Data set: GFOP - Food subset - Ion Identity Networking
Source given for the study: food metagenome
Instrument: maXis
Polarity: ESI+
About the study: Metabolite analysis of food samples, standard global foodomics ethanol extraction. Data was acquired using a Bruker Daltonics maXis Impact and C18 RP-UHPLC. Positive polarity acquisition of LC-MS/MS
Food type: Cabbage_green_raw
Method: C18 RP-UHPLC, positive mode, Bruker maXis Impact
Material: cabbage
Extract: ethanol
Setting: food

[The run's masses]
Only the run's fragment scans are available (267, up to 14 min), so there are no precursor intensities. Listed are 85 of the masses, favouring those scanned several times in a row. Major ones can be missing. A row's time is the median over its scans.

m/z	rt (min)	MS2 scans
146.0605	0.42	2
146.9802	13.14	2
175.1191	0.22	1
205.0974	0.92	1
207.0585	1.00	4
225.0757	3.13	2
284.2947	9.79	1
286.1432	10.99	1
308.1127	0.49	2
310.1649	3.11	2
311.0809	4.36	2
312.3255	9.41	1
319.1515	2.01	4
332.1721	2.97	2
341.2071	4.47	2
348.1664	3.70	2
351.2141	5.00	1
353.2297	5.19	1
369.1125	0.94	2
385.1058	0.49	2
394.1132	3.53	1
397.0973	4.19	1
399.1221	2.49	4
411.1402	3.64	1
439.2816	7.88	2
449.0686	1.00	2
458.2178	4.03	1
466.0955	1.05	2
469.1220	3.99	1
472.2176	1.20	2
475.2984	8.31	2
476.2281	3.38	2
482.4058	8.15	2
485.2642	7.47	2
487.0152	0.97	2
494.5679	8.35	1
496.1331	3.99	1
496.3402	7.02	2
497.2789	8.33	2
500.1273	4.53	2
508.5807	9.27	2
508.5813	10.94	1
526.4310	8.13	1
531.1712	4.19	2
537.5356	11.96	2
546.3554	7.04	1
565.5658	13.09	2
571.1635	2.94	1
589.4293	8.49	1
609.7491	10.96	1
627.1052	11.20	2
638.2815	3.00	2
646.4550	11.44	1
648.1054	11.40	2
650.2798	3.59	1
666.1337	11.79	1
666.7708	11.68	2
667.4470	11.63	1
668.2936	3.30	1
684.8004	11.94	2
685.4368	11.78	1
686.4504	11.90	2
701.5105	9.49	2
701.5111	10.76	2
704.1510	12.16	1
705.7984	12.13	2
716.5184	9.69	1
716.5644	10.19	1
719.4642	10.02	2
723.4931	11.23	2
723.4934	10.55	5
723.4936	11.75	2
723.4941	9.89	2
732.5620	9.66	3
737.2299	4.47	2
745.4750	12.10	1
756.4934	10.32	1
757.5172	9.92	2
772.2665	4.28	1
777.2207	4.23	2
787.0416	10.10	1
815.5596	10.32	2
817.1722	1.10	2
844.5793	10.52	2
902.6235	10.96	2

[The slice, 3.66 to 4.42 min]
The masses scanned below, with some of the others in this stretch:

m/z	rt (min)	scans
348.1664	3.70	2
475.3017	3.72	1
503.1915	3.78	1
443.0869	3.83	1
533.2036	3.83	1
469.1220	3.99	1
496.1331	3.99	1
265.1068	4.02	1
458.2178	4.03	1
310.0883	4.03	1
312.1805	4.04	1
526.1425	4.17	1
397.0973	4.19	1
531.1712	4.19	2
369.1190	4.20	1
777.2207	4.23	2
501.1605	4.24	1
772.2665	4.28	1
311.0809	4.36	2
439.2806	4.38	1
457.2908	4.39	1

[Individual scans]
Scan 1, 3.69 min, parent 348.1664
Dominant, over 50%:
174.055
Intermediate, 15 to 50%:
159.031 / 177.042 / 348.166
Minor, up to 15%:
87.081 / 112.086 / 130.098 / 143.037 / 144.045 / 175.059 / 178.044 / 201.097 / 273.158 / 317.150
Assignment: C16H22N5O4+; most likely C16H21N5O4 as [M+H]+. No structure assigned. Confidence 0.99. Class: Carboxylic acids and derivatives.
Fragment ions: m/z 348.166 C16H22N5O4+ precursor | m/z 201.097 C7H13N4O3+ | m/z 177.042 C7H5N4O2+ | m/z 174.055 C10H8NO2+ | m/z 144.045 C9H6NO+ | m/z 87.081 C5H11O+

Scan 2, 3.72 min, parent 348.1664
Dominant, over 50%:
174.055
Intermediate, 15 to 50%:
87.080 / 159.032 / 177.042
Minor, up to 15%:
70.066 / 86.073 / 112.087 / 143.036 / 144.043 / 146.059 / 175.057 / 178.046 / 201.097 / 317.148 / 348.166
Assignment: C16H22N5O4+; most likely C16H21N5O4 as [M+H]+. No structure assigned. Confidence 0.99. Class: Carboxylic acids and derivatives.
Fragment ions: m/z 348.166 C16H22N5O4+ precursor | m/z 177.042 C7H5N4O2+ | m/z 174.055 C10H8NO2+ | m/z 159.032 C9H5NO2+• | m/z 112.087 C5H10N3+ | m/z 87.080 C5H11O+

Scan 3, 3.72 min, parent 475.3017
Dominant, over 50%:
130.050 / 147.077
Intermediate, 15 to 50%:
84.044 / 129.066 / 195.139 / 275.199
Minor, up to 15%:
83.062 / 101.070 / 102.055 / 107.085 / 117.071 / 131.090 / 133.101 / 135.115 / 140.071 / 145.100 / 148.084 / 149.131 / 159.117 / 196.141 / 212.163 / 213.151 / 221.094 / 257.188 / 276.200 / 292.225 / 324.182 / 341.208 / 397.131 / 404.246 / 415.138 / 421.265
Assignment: The ion is C23H43N2O8+. Confidence 0.92. Class: Carboxylic acids and derivatives.
Fragment ions: m/z 341.208 C17H29N2O5+ | m/z 195.139 C12H19O2+ | m/z 159.117 C12H15+ | m/z 147.077 C5H11N2O3+ | m/z 140.071 C7H10NO2+ | m/z 133.101 C10H13+ | m/z 130.050 C5H8NO3+ | m/z 129.066 C5H9N2O2+ | m/z 107.085 C8H11+ | m/z 102.055 C4H8NO2+ | m/z 101.070 C4H9N2O+ | m/z 84.044 C4H6NO+

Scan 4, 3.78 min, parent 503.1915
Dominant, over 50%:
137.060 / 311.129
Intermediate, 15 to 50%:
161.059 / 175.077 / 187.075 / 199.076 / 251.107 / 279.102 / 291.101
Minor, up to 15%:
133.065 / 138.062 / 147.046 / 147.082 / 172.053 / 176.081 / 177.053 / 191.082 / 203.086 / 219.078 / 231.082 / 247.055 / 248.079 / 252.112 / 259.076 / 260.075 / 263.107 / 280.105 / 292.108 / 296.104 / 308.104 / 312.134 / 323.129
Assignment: The ion is C26H31O10+. Confidence 1.00.
Fragment ions: m/z 323.129 C20H19O4+ | m/z 311.129 C19H19O4+ | m/z 291.101 C19H15O3+ | m/z 279.102 C18H15O3+ | m/z 263.107 C18H15O2+ | m/z 259.076 C18H11O2+ | m/z 251.107 C17H15O2+ | m/z 199.076 C13H11O2+ | m/z 187.075 C12H11O2+ | m/z 137.060 C8H9O2+ | m/z 133.065 C9H9O+

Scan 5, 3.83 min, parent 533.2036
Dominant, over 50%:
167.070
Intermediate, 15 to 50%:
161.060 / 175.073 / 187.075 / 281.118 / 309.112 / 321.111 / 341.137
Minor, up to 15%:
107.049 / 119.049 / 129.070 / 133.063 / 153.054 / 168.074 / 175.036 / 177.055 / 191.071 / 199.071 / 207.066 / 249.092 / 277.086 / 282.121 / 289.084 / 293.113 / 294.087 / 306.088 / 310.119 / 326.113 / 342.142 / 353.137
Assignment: Best ion formula, uncertain: C27H33O11+. Confidence 0.76.
Fragment ions: m/z 353.137 C21H21O5+ | m/z 321.111 C20H17O4+ | m/z 310.119 C19H18O4+• | m/z 309.112 C19H17O4+ | m/z 281.118 C18H17O3+ | m/z 277.086 C18H13O3+ | m/z 207.066 C11H11O4+ | m/z 187.075 C12H11O2+ | m/z 177.055 C10H9O3+ | m/z 167.070 C9H11O3+ | m/z 161.060 C10H9O2+ | m/z 153.054 C8H9O3+ | m/z 129.070 C10H9+ | m/z 119.049 C8H7O+ | m/z 107.049 C7H7O+

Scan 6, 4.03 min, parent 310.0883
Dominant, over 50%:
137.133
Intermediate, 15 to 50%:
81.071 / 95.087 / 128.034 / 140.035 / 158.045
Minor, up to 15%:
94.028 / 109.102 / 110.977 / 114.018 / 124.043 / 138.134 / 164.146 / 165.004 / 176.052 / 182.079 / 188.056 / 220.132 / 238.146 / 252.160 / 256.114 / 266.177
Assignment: Low-mass fragments fit 140.035 C6H6NO3+, 128.034 C5H6NO3+, 114.018 C4H4NO3+.

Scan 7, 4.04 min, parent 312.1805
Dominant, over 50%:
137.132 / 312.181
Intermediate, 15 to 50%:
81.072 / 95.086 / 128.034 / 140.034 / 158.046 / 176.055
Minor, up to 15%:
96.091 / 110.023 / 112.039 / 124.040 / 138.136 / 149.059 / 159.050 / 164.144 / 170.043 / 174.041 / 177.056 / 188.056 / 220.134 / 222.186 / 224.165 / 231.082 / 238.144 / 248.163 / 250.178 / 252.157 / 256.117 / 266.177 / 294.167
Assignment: C16H26NO5+; most likely C16H25NO5 as [M+H]+. No structure assigned. Confidence 0.74.
Fragment ions: m/z 312.181 C16H26NO5+ precursor | m/z 256.117 C12H18NO5+ loss of C4H8 | m/z 238.144 C13H20NO3+ loss of C3H6O2 | m/z 224.165 C13H22NO2+ loss of C3H4O3 | m/z 220.134 C13H18NO2+ loss of C3H8O3 | m/z 188.056 C7H10NO5+ | m/z 176.055 C6H10NO5+ | m/z 164.144 C11H18N+ | m/z 158.046 C6H8NO4+ | m/z 149.059 C9H9O2+ | m/z 140.034 C6H6NO3+ | m/z 137.132 C10H17+ | m/z 128.034 C5H6NO3+ | m/z 112.039 C5H6NO2+ | m/z 95.086 C7H11+

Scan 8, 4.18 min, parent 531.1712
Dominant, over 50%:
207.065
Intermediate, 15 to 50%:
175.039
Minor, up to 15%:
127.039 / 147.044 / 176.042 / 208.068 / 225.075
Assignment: The ion is C23H31O14+. Confidence 1.00. Class: Cinnamic acids and derivatives.
Fragment ions: m/z 207.065 C11H11O4+ | m/z 175.039 C10H7O3+ | m/z 147.044 C9H7O2+

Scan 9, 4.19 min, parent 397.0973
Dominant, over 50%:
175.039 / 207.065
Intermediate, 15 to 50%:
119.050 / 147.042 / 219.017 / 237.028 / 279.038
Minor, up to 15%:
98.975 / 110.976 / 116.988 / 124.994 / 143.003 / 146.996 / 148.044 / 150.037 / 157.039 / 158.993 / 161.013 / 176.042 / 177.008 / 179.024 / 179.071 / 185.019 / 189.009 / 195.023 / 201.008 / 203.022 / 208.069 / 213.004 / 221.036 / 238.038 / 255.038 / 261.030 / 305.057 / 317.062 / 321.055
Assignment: Reads as metal adduct ion. Confidence 0.56.

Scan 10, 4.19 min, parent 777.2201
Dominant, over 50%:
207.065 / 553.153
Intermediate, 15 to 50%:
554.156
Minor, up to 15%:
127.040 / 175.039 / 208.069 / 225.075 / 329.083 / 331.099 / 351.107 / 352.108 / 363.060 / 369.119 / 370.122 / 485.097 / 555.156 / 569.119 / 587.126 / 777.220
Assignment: C34H42NaO19+; most likely C34H42O19 as [M+Na]+. No structure assigned. Confidence 0.97. Class: Cinnamic acids and derivatives.
Candidates for C34H42O19 [M+Na]+, with the chance of each: 1,2-Disinapoylgentiobiose, COc1cc(C=CC(=O)OC2OC(COC3OC(CO)C(O)C(O)C3O)C(O)C(O)C2OC(=O)C=Cc2cc(OC)c(O)c(OC)c2)cc(OC)c1O, p=0.21 | Sibiricose A4, COc1cc(C=CC(=O)OC2C(CO)OC(OC3(CO)OC(CO)C(O)C3OC(=O)C=Cc3cc(OC)c(O)c(OC)c3)C(O)C2O)cc(OC)c1O, p=0.07 | COc1cc(C=CC(=O)OCC2OC(OCC3OC(OC(=O)C=Cc4cc(OC)c(O)c(OC)c4)C(O)C(O)C3O)C(O)C(O)C2O)cc(OC)c1O, p=0.06 | COc1cc(C=CC(=O)OC2OC(COC3OC(CO)C(O)C(O)C3O)C(OC(=O)C=Cc3cc(OC)c(O)c(OC)c3)C(O)C2O)cc(OC)c1O, p=0.04 | 3',6-Disinapoylsucrose, COc1cc(C=CC(=O)OCC2OC(OC3(CO)OC(CO)C(O)C3OC(=O)C=Cc3cc(OC)c(O)c(OC)c3)C(O)C(O)C2O)cc(OC)c1O, p=0.04 | something else, p=0.58
Fragment ions: m/z 777.220 C34H42NaO19+ precursor | m/z 485.097 C13H25O19+ | m/z 369.119 C17H21O9+ | m/z 351.107 C17H19O8+ | m/z 225.075 C11H13O5+ | m/z 207.065 C11H11O4+ | m/z 175.039 C10H7O3+ | m/z 127.040 C6H7O3+

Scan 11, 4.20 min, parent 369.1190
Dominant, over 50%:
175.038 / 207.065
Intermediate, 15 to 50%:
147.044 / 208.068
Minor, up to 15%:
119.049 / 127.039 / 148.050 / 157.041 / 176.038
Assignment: The ion is C17H21O9+. Confidence 1.00. Class: Cinnamic acids and derivatives.
Fragment ions: m/z 207.065 C11H11O4+ | m/z 175.038 C10H7O3+ | m/z 147.044 C9H7O2+ | m/z 127.039 C6H7O3+ | m/z 119.049 C8H7O+

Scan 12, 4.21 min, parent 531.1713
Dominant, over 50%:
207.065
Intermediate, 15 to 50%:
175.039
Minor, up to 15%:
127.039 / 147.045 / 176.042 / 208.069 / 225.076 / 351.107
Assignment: The ion is C23H31O14+. Confidence 1.00. Class: Cinnamic acids and derivatives.
Fragment ions: m/z 207.065 C11H11O4+ | m/z 175.039 C10H7O3+ | m/z 147.045 C9H7O2+

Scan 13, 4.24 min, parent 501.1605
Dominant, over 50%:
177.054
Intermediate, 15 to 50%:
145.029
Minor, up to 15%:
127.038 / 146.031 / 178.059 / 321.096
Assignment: C22H29O13+; most likely C22H30O14 as [M+H-H2O]+. No structure assigned. Confidence 0.88. Class: Cinnamic acids and derivatives.
Candidates for C22H30O14 [M+H-H2O]+, with the chance of each: Sibiricose A5, COc1cc(C=CC(=O)OC2C(O)C(CO)OC2(CO)OC2OC(CO)C(O)C(O)C2O)ccc1O, p=0.08 | Arillatose B, COc1cc(C=CC(=O)OCC2OC(OC3(CO)OC(CO)C(O)C3O)C(O)C(O)C2O)ccc1O, p=0.06 | something else, p=0.86
Fragment ions: m/z 177.054 C10H9O3+ | m/z 145.029 C9H5O2+

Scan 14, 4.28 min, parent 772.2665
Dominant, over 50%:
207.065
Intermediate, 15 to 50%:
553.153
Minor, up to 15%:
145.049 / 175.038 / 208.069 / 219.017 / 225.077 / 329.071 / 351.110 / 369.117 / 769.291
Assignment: Appears at about the same time as scan 10, and the two masses fit one molecule, C34H42O19, as [M+Na]+ there and [M+NH4]+ here. That would make the ion C34H46NO19+.
Candidates for C34H42O19 [M+NH4]+, with the chance of each: 3',6-Disinapoylsucrose, COc1cc(C=CC(=O)OCC2OC(OC3(CO)OC(CO)C(O)C3OC(=O)C=Cc3cc(OC)c(O)c(OC)c3)C(O)C(O)C2O)cc(OC)c1O, p=0.07 | Sibiricose A4, COc1cc(C=CC(=O)OC2C(CO)OC(OC3(CO)OC(CO)C(O)C3OC(=O)C=Cc3cc(OC)c(O)c(OC)c3)C(O)C2O)cc(OC)c1O, p=0.06 | COc1cc(C=CC(=O)OCC2OC(CO)(OC3OC(CO)C(O)C(OC(=O)C=Cc4cc(OC)c(O)c(OC)c4)C3O)C(O)C2O)cc(OC)c1O, p=0.05 | 1,2-Disinapoylgentiobiose, COc1cc(C=CC(=O)OC2OC(COC3OC(CO)C(O)C(O)C3O)C(O)C(O)C2OC(=O)C=Cc2cc(OC)c(O)c(OC)c2)cc(OC)c1O, p=0.04 | COc1cc(C=CC(=O)OC2C(OC3(CO)OC(CO)C(O)C3OC(=O)C=Cc3cc(OC)c(O)c(OC)c3)OC(CO)C(O)C2O)cc(OC)c1O, p=0.04 | something else, p=0.74
Fragment ions: m/z 553.153 C25H29O14+ | m/z 369.117 C17H21O9+ | m/z 351.110 C20H17NO5+• | m/z 207.065 C11H11O4+

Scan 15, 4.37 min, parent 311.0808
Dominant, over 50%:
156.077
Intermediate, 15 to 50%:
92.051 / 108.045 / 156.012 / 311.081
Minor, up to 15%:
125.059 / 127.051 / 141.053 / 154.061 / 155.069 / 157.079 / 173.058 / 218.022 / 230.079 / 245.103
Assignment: [M+H]+ of C12H14N4O4S, probably Sulfadimethoxine, COc1cc(NS(=O)(=O)c2ccc(N)cc2)nc(OC)n1. Confidence 0.79.
Candidates for C12H14N4O4S [M+H]+, with the chance of each: Sulfadimethoxine, COc1cc(NS(=O)(=O)c2ccc(N)cc2)nc(OC)n1, p=0.79 | sulphamoprine, COc1cc(OC)nc(NS(=O)(=O)c2ccc(N)cc2)n1, p=0.09 | Sulfadoxine, COc1ncnc(NS(=O)(=O)c2ccc(N)cc2)c1OC, p=0.05 | something else, p=0.07
Fragment ions: m/z 311.081 C12H15N4O4S+ precursor | m/z 245.103 C12H13N4O2+ loss of H2O2S | m/z 218.022 C6H8N3O4S+ (piece *S(=O)(=O)Nc1cc(OC)nc(OC)n1) | m/z 156.077 C6H10N3O2+ (piece *Nc1cc(OC)nc(OC)n1) | m/z 156.012 C6H6NO2S+ (piece *S(=O)(=O)c1ccc(N)cc1) | m/z 154.061 C6H8N3O2+ (piece *Nc1cc(OC)nc(OC)n1) | m/z 108.045 C6H6NO+

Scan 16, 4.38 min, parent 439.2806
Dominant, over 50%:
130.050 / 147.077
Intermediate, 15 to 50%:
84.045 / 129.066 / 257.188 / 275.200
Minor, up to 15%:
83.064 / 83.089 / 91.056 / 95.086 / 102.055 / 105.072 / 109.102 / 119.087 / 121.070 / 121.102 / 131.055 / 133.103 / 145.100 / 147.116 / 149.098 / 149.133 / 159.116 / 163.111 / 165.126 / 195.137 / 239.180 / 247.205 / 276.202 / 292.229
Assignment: Low-mass fragments fit 149.133 C11H17+, 130.050 C5H8NO3+, 129.066 C5H9N2O2+, 102.055 C4H8NO2+.

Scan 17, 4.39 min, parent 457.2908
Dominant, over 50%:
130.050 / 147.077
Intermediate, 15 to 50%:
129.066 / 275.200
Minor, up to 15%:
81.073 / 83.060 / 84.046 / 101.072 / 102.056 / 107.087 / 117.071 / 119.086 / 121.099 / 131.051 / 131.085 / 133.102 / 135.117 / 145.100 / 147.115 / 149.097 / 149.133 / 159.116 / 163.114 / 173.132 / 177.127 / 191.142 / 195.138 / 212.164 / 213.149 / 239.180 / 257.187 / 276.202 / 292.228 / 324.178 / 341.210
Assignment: Best ion formula, uncertain: C23H41N2O7+. Confidence 0.53.
Fragment ions: m/z 341.210 C22H29O3+ | m/z 275.200 C18H27O2+ | m/z 257.187 C13H25N2O3+ | m/z 212.164 C12H22NO2+ | m/z 195.138 C12H19O2+ | m/z 177.127 C12H17O+ | m/z 173.132 C13H17+ | m/z 159.116 C12H15+ | m/z 149.133 C11H17+ | m/z 149.097 C10H13O+ | m/z 147.077 C5H11N2O3+ | m/z 133.102 C10H13+ | m/z 131.085 C10H11+ | m/z 130.050 C5H8NO3+ | m/z 129.066 C5H9N2O2+ | m/z 119.086 C9H11+ | m/z 107.087 C8H11+ | m/z 102.056 C4H8NO2+ | m/z 101.072 C4H9N2O+ | m/z 83.060 C4H7N2+

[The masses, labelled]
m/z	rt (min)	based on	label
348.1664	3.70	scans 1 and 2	probably C16H21N5O4 [M+H]+
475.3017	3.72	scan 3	C23H43N2O8+
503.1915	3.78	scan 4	C26H31O10+
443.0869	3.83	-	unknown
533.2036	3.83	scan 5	tentatively C27H33O11+
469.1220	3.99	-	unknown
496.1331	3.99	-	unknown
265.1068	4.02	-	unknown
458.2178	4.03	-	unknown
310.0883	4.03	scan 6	unknown
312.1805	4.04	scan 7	probably C16H25NO5 [M+H]+
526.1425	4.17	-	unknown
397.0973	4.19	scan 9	probably a metal adduct ion
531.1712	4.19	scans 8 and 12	C23H31O14+
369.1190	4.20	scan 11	C17H21O9+
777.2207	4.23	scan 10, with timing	probably [M+Na]+ of the molecule that gives 772.2665 (C34H42O19)
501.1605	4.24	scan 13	probably C22H30O14 [M+H-H2O]+
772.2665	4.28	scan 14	probably C34H42O19 [M+NH4]+
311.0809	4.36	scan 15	likely Sulfadimethoxine, C12H14N4O4S [M+H]+, often an added standard
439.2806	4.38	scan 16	unknown
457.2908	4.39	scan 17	tentatively C23H41N2O7+

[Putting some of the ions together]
- At 4.28 min, 2 masses probably come from one molecule, C34H42O19: 772.2665 [M+NH4]+ and 777.2207 [M+Na]+.